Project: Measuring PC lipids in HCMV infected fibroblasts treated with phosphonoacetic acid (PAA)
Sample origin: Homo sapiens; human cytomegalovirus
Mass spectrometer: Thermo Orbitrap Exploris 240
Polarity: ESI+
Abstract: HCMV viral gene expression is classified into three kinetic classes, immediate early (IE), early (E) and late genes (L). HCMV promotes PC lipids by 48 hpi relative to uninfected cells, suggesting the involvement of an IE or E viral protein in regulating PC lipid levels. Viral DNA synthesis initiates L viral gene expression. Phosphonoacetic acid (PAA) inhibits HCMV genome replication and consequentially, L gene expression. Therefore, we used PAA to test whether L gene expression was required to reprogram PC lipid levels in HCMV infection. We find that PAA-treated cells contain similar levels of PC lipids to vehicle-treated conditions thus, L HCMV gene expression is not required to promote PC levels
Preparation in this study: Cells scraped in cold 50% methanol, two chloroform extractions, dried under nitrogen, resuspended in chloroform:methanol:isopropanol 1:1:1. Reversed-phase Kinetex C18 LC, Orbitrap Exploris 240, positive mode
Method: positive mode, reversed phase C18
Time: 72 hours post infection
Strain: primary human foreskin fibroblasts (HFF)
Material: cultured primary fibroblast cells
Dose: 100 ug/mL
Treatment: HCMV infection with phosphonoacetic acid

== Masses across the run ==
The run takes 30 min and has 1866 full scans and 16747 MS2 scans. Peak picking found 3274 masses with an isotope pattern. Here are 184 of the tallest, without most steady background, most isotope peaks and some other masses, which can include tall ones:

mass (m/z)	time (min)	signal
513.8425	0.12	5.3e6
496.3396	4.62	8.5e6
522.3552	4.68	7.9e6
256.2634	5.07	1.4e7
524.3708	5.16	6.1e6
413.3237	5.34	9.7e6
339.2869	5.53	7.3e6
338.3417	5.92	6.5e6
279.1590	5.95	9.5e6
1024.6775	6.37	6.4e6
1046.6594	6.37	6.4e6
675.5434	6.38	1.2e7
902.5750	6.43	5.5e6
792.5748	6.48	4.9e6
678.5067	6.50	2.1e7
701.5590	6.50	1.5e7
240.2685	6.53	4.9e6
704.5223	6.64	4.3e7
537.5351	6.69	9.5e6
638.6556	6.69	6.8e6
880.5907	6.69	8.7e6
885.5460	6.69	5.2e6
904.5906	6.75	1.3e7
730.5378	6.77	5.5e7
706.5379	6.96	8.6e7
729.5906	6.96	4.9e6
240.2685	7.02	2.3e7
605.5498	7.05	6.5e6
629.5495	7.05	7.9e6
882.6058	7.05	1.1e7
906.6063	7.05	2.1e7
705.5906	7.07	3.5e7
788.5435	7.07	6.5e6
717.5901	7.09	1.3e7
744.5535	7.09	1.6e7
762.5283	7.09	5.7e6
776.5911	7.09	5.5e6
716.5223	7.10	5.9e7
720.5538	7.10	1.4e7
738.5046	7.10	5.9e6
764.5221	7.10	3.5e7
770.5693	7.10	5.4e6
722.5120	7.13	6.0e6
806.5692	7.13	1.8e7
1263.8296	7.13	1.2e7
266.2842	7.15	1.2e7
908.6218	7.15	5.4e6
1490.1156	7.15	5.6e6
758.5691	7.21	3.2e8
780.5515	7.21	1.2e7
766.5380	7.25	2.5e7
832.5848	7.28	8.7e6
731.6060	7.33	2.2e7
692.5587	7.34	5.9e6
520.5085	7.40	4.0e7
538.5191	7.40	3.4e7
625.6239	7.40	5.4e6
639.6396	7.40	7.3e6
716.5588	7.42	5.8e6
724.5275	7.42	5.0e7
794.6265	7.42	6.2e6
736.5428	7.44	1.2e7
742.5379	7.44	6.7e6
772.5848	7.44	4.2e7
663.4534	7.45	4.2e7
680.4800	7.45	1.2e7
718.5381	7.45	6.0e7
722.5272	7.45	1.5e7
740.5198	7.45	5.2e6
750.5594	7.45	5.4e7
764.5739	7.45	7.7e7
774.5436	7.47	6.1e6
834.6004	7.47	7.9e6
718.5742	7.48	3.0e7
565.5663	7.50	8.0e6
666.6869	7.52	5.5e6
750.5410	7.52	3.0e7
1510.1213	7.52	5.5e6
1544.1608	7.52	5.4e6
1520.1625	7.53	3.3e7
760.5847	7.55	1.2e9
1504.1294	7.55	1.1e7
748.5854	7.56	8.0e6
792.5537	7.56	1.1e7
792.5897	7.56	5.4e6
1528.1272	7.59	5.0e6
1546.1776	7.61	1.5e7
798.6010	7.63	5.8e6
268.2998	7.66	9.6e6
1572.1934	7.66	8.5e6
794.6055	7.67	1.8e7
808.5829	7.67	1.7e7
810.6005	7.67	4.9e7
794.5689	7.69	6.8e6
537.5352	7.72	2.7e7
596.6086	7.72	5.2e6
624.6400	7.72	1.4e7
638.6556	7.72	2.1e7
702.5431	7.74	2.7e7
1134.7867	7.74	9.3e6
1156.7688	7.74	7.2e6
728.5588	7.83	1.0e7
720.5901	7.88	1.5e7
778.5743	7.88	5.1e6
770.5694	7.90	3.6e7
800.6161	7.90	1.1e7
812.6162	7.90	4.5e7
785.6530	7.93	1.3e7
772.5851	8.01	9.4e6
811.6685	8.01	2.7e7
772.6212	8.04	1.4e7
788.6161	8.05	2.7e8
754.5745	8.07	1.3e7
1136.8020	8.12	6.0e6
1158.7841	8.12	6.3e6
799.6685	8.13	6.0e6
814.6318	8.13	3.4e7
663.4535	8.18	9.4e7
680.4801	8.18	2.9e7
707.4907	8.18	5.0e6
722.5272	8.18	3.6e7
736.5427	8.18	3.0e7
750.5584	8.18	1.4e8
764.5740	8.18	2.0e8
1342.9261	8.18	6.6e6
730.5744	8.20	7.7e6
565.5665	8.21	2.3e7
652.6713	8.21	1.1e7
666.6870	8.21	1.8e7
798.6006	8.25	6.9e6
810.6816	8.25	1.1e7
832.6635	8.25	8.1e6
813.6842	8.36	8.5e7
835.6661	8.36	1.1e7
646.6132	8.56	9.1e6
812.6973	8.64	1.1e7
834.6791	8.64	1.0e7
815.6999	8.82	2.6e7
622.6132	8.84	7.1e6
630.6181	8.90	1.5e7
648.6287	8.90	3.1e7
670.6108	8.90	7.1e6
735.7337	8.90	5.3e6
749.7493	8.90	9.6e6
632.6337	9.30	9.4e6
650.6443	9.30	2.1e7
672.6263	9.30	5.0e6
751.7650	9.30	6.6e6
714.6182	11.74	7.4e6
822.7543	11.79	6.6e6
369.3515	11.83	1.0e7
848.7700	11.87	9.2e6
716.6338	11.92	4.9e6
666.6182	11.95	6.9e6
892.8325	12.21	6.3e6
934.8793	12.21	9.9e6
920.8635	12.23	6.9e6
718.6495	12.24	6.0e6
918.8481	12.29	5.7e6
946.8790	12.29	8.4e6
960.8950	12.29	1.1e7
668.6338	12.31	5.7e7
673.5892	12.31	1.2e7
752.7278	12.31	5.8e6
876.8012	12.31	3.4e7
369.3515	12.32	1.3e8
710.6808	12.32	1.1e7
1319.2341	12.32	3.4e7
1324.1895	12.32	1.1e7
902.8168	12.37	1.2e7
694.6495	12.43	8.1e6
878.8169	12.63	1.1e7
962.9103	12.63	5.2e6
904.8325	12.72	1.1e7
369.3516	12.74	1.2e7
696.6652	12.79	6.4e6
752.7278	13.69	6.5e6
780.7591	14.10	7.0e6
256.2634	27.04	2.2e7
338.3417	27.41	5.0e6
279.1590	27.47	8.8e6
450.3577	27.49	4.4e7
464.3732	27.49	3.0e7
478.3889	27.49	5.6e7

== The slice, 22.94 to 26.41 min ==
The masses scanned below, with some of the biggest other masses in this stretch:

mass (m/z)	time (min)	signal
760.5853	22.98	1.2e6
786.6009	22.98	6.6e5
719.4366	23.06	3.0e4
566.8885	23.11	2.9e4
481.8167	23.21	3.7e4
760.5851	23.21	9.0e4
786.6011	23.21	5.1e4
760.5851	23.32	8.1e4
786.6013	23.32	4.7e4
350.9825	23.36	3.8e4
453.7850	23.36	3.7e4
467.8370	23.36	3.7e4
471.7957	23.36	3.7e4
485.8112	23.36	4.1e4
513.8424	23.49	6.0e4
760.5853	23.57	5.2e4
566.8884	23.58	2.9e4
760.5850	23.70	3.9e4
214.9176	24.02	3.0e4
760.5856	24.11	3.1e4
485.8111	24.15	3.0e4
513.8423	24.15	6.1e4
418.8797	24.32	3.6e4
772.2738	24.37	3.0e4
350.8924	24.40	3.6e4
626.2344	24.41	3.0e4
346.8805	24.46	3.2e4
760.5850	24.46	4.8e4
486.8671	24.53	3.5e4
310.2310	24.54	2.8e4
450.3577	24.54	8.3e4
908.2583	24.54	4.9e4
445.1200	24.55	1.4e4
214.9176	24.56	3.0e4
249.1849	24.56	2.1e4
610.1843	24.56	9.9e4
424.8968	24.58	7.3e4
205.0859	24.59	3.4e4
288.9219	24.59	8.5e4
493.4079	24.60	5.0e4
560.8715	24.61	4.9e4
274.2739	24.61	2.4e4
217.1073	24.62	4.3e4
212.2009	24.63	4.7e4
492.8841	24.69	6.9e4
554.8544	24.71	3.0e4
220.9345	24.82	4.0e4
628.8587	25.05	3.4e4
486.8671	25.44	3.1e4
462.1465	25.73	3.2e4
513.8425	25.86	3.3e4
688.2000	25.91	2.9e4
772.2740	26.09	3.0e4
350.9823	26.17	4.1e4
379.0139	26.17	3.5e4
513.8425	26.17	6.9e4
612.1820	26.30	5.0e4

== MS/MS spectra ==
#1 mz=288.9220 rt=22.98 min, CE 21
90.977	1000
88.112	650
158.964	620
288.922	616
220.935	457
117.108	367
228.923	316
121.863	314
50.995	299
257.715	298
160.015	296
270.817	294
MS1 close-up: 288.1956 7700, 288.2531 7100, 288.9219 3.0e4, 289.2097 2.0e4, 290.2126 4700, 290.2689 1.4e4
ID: Reads as inorganic or metal-containing ion.

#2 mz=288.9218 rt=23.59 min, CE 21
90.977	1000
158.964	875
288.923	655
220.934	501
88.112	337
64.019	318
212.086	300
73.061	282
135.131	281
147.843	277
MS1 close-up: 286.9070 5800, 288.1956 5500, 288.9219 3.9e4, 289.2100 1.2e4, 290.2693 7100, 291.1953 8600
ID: Reads as inorganic or metal-containing ion.

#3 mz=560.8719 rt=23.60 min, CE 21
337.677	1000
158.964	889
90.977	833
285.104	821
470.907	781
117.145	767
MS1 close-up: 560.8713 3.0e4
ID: Reads as inorganic or metal-containing ion.

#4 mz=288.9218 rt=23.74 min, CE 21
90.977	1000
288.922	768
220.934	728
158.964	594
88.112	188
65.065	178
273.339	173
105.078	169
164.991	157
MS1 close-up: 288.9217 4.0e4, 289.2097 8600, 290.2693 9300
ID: Reads as inorganic or metal-containing ion.

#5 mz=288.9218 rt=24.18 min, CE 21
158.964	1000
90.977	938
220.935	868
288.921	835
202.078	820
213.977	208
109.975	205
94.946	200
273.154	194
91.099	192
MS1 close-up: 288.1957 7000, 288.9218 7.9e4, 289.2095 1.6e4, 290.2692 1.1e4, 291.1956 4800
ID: Reads as inorganic or metal-containing ion.

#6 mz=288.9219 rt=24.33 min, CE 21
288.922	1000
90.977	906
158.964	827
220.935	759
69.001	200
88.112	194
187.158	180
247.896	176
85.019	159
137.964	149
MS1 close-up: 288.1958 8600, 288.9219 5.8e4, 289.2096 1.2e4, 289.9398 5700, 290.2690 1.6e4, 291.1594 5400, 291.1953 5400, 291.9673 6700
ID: Reads as inorganic or metal-containing ion. A better scan would help confirm this.

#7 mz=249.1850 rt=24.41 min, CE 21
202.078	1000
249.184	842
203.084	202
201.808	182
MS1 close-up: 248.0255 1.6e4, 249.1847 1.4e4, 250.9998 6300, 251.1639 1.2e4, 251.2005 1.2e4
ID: Best ion formula, uncertain: C16H25O2+. Much of the strong signal is not assigned to this ion.

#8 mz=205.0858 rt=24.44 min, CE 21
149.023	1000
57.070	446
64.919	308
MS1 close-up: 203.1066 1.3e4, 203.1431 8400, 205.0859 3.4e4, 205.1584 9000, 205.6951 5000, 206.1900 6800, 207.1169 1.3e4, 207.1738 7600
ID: Losses from the precursor: C4H8 to 149.023. Assigned ions: 149.023 C8H5O3+, 57.070 C4H9+. The ion is C12H13O3+.

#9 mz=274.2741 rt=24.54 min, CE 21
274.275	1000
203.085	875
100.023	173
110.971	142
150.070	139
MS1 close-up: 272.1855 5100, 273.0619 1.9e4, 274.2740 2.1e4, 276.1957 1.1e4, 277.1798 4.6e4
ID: Best ion formula, uncertain: C16H36NO2+. Much of the strong signal is not assigned to this ion.

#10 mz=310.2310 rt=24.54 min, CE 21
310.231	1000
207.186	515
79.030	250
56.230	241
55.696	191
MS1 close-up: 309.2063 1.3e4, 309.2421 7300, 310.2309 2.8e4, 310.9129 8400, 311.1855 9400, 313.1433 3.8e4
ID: [M+H]+ of C17H31N3S; best candidate, uncertain: N,N'-dicyclohexylthiomorpholine-4-carboximidamide, C1CCC(N=C(NC2CCCCC2)N2CCSCC2)CC1. A better scan would help confirm this.
Ranked candidates for C17H31N3S [M+H]+:
N,N'-dicyclohexylthiomorpholine-4-carboximidamide, C1CCC(N=C(NC2CCCCC2)N2CCSCC2)CC1 52%
none of these 48%

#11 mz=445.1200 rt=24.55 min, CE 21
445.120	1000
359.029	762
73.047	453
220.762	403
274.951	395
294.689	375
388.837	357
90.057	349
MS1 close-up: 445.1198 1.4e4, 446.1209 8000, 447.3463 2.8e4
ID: Reads as siloxane background ion. A better scan would help confirm this.

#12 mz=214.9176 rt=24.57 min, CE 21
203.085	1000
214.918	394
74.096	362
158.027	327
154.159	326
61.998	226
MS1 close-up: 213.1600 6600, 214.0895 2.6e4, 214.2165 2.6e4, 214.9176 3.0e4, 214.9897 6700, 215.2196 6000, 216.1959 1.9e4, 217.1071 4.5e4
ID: Formula: undetermined. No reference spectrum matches.

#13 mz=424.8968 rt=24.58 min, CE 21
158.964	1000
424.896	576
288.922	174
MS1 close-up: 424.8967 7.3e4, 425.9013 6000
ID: Reads as inorganic or metal-containing ion. A better scan would help confirm this.

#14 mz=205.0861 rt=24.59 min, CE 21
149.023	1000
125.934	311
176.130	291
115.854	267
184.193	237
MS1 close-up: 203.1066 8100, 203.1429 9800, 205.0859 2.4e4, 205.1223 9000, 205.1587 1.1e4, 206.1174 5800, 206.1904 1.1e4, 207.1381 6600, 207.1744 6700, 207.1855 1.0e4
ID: Losses from the precursor: C4H8 to 149.023. Best ion formula, uncertain: C12H13O3+.

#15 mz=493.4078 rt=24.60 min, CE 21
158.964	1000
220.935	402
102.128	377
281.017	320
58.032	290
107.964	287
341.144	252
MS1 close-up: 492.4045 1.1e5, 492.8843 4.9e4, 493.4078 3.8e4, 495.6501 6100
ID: Best ion formula, uncertain: C30H54NO4+. What was isolated is the M+1 isotope of that ion. The spectrum may be mixed.

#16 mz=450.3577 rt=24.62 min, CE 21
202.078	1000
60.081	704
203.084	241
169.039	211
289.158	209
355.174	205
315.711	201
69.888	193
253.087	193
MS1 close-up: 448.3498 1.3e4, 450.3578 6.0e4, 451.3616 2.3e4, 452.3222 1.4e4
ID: Best ion formula, uncertain: C27H48NO4+. A better scan would help confirm this.

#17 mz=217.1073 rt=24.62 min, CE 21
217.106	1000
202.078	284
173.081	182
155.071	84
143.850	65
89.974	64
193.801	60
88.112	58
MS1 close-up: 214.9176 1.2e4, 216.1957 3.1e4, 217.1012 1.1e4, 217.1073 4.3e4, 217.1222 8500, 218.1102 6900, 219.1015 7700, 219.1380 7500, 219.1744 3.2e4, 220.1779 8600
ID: Formula: undetermined. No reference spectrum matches.

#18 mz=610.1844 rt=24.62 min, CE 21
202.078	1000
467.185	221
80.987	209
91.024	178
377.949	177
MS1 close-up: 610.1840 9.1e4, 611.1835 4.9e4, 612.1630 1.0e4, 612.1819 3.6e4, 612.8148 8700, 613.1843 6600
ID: Reads as siloxane background ion. A better scan would help confirm this.

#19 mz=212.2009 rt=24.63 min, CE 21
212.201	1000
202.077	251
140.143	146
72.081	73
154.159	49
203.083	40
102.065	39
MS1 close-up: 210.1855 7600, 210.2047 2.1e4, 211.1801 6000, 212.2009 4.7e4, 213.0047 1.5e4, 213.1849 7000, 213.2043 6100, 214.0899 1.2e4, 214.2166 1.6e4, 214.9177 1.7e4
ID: Best ion formula, uncertain: C13H26NO+.

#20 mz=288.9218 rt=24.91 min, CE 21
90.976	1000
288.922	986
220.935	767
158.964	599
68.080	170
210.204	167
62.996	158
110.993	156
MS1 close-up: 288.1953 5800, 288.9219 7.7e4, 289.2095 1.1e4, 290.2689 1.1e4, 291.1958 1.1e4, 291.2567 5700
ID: Reads as inorganic or metal-containing ion. A better scan would help confirm this.

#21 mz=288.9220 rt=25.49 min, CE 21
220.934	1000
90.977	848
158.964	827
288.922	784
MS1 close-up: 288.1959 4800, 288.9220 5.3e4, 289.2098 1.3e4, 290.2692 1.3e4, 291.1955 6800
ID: Reads as inorganic or metal-containing ion. A better scan would help confirm this.

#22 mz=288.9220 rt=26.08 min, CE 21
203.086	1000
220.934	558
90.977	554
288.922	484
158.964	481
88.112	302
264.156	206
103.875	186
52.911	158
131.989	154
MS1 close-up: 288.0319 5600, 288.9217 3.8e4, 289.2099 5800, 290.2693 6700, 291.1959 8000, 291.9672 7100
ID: Reads as inorganic or metal-containing ion.

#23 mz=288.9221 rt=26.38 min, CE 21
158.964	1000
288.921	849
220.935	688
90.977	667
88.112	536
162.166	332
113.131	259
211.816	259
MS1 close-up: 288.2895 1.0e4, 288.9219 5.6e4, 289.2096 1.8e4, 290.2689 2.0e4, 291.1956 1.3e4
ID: Reads as inorganic or metal-containing ion.

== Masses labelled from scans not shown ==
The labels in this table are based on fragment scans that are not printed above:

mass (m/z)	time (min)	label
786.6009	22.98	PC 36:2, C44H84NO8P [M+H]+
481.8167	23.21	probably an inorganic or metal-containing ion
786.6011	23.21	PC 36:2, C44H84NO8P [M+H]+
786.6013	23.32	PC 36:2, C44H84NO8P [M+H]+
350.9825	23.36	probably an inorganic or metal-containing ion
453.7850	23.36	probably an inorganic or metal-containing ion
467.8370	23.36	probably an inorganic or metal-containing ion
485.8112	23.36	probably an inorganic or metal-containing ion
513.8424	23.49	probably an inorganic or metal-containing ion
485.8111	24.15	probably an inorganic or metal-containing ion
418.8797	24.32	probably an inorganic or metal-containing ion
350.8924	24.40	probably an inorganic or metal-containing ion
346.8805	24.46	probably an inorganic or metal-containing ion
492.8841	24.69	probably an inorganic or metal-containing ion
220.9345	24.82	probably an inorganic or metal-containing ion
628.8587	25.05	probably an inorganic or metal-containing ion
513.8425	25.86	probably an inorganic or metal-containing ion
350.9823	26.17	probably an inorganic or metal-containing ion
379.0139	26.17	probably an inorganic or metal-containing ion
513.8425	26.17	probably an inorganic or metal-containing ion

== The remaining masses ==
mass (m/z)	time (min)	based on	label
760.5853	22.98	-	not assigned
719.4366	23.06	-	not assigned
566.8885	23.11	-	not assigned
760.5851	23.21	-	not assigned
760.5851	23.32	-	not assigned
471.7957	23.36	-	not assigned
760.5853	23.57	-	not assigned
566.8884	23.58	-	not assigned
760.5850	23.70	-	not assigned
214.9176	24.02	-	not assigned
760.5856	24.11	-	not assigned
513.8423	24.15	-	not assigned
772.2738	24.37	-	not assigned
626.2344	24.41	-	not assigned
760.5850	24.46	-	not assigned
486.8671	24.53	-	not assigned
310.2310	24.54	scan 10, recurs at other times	tentatively N,N'-dicyclohexylthiomorpholine-4-carboximidamide, C17H31N3S [M+H]+ (perhaps background, or a peak's tail)
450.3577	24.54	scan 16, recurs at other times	tentatively C27H48NO4+ (perhaps background, or a peak's tail)
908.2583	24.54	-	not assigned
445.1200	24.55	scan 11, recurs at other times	probably a siloxane background ion (perhaps background, or a peak's tail)
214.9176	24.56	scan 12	not assigned
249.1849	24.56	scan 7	tentatively C16H25O2+ (the spectrum may be mixed)
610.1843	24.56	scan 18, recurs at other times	probably a siloxane background ion (perhaps background, or a peak's tail)
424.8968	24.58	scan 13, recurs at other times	probably an inorganic or metal-containing ion (perhaps background, or a peak's tail)
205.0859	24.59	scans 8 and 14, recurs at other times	C12H13O3+ (perhaps background, or a peak's tail)
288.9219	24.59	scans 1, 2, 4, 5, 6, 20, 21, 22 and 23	probably an inorganic or metal-containing ion
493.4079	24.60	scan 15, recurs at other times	perhaps an isotope peak of C30H54NO4+ (perhaps background, or a peak's tail)
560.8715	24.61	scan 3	probably an inorganic or metal-containing ion
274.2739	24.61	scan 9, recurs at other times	tentatively C16H36NO2+ (the spectrum may be mixed) (perhaps background, or a peak's tail)
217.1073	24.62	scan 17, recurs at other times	not assigned (perhaps background, or a peak's tail)
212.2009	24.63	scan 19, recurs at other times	tentatively C13H26NO+ (perhaps background, or a peak's tail)
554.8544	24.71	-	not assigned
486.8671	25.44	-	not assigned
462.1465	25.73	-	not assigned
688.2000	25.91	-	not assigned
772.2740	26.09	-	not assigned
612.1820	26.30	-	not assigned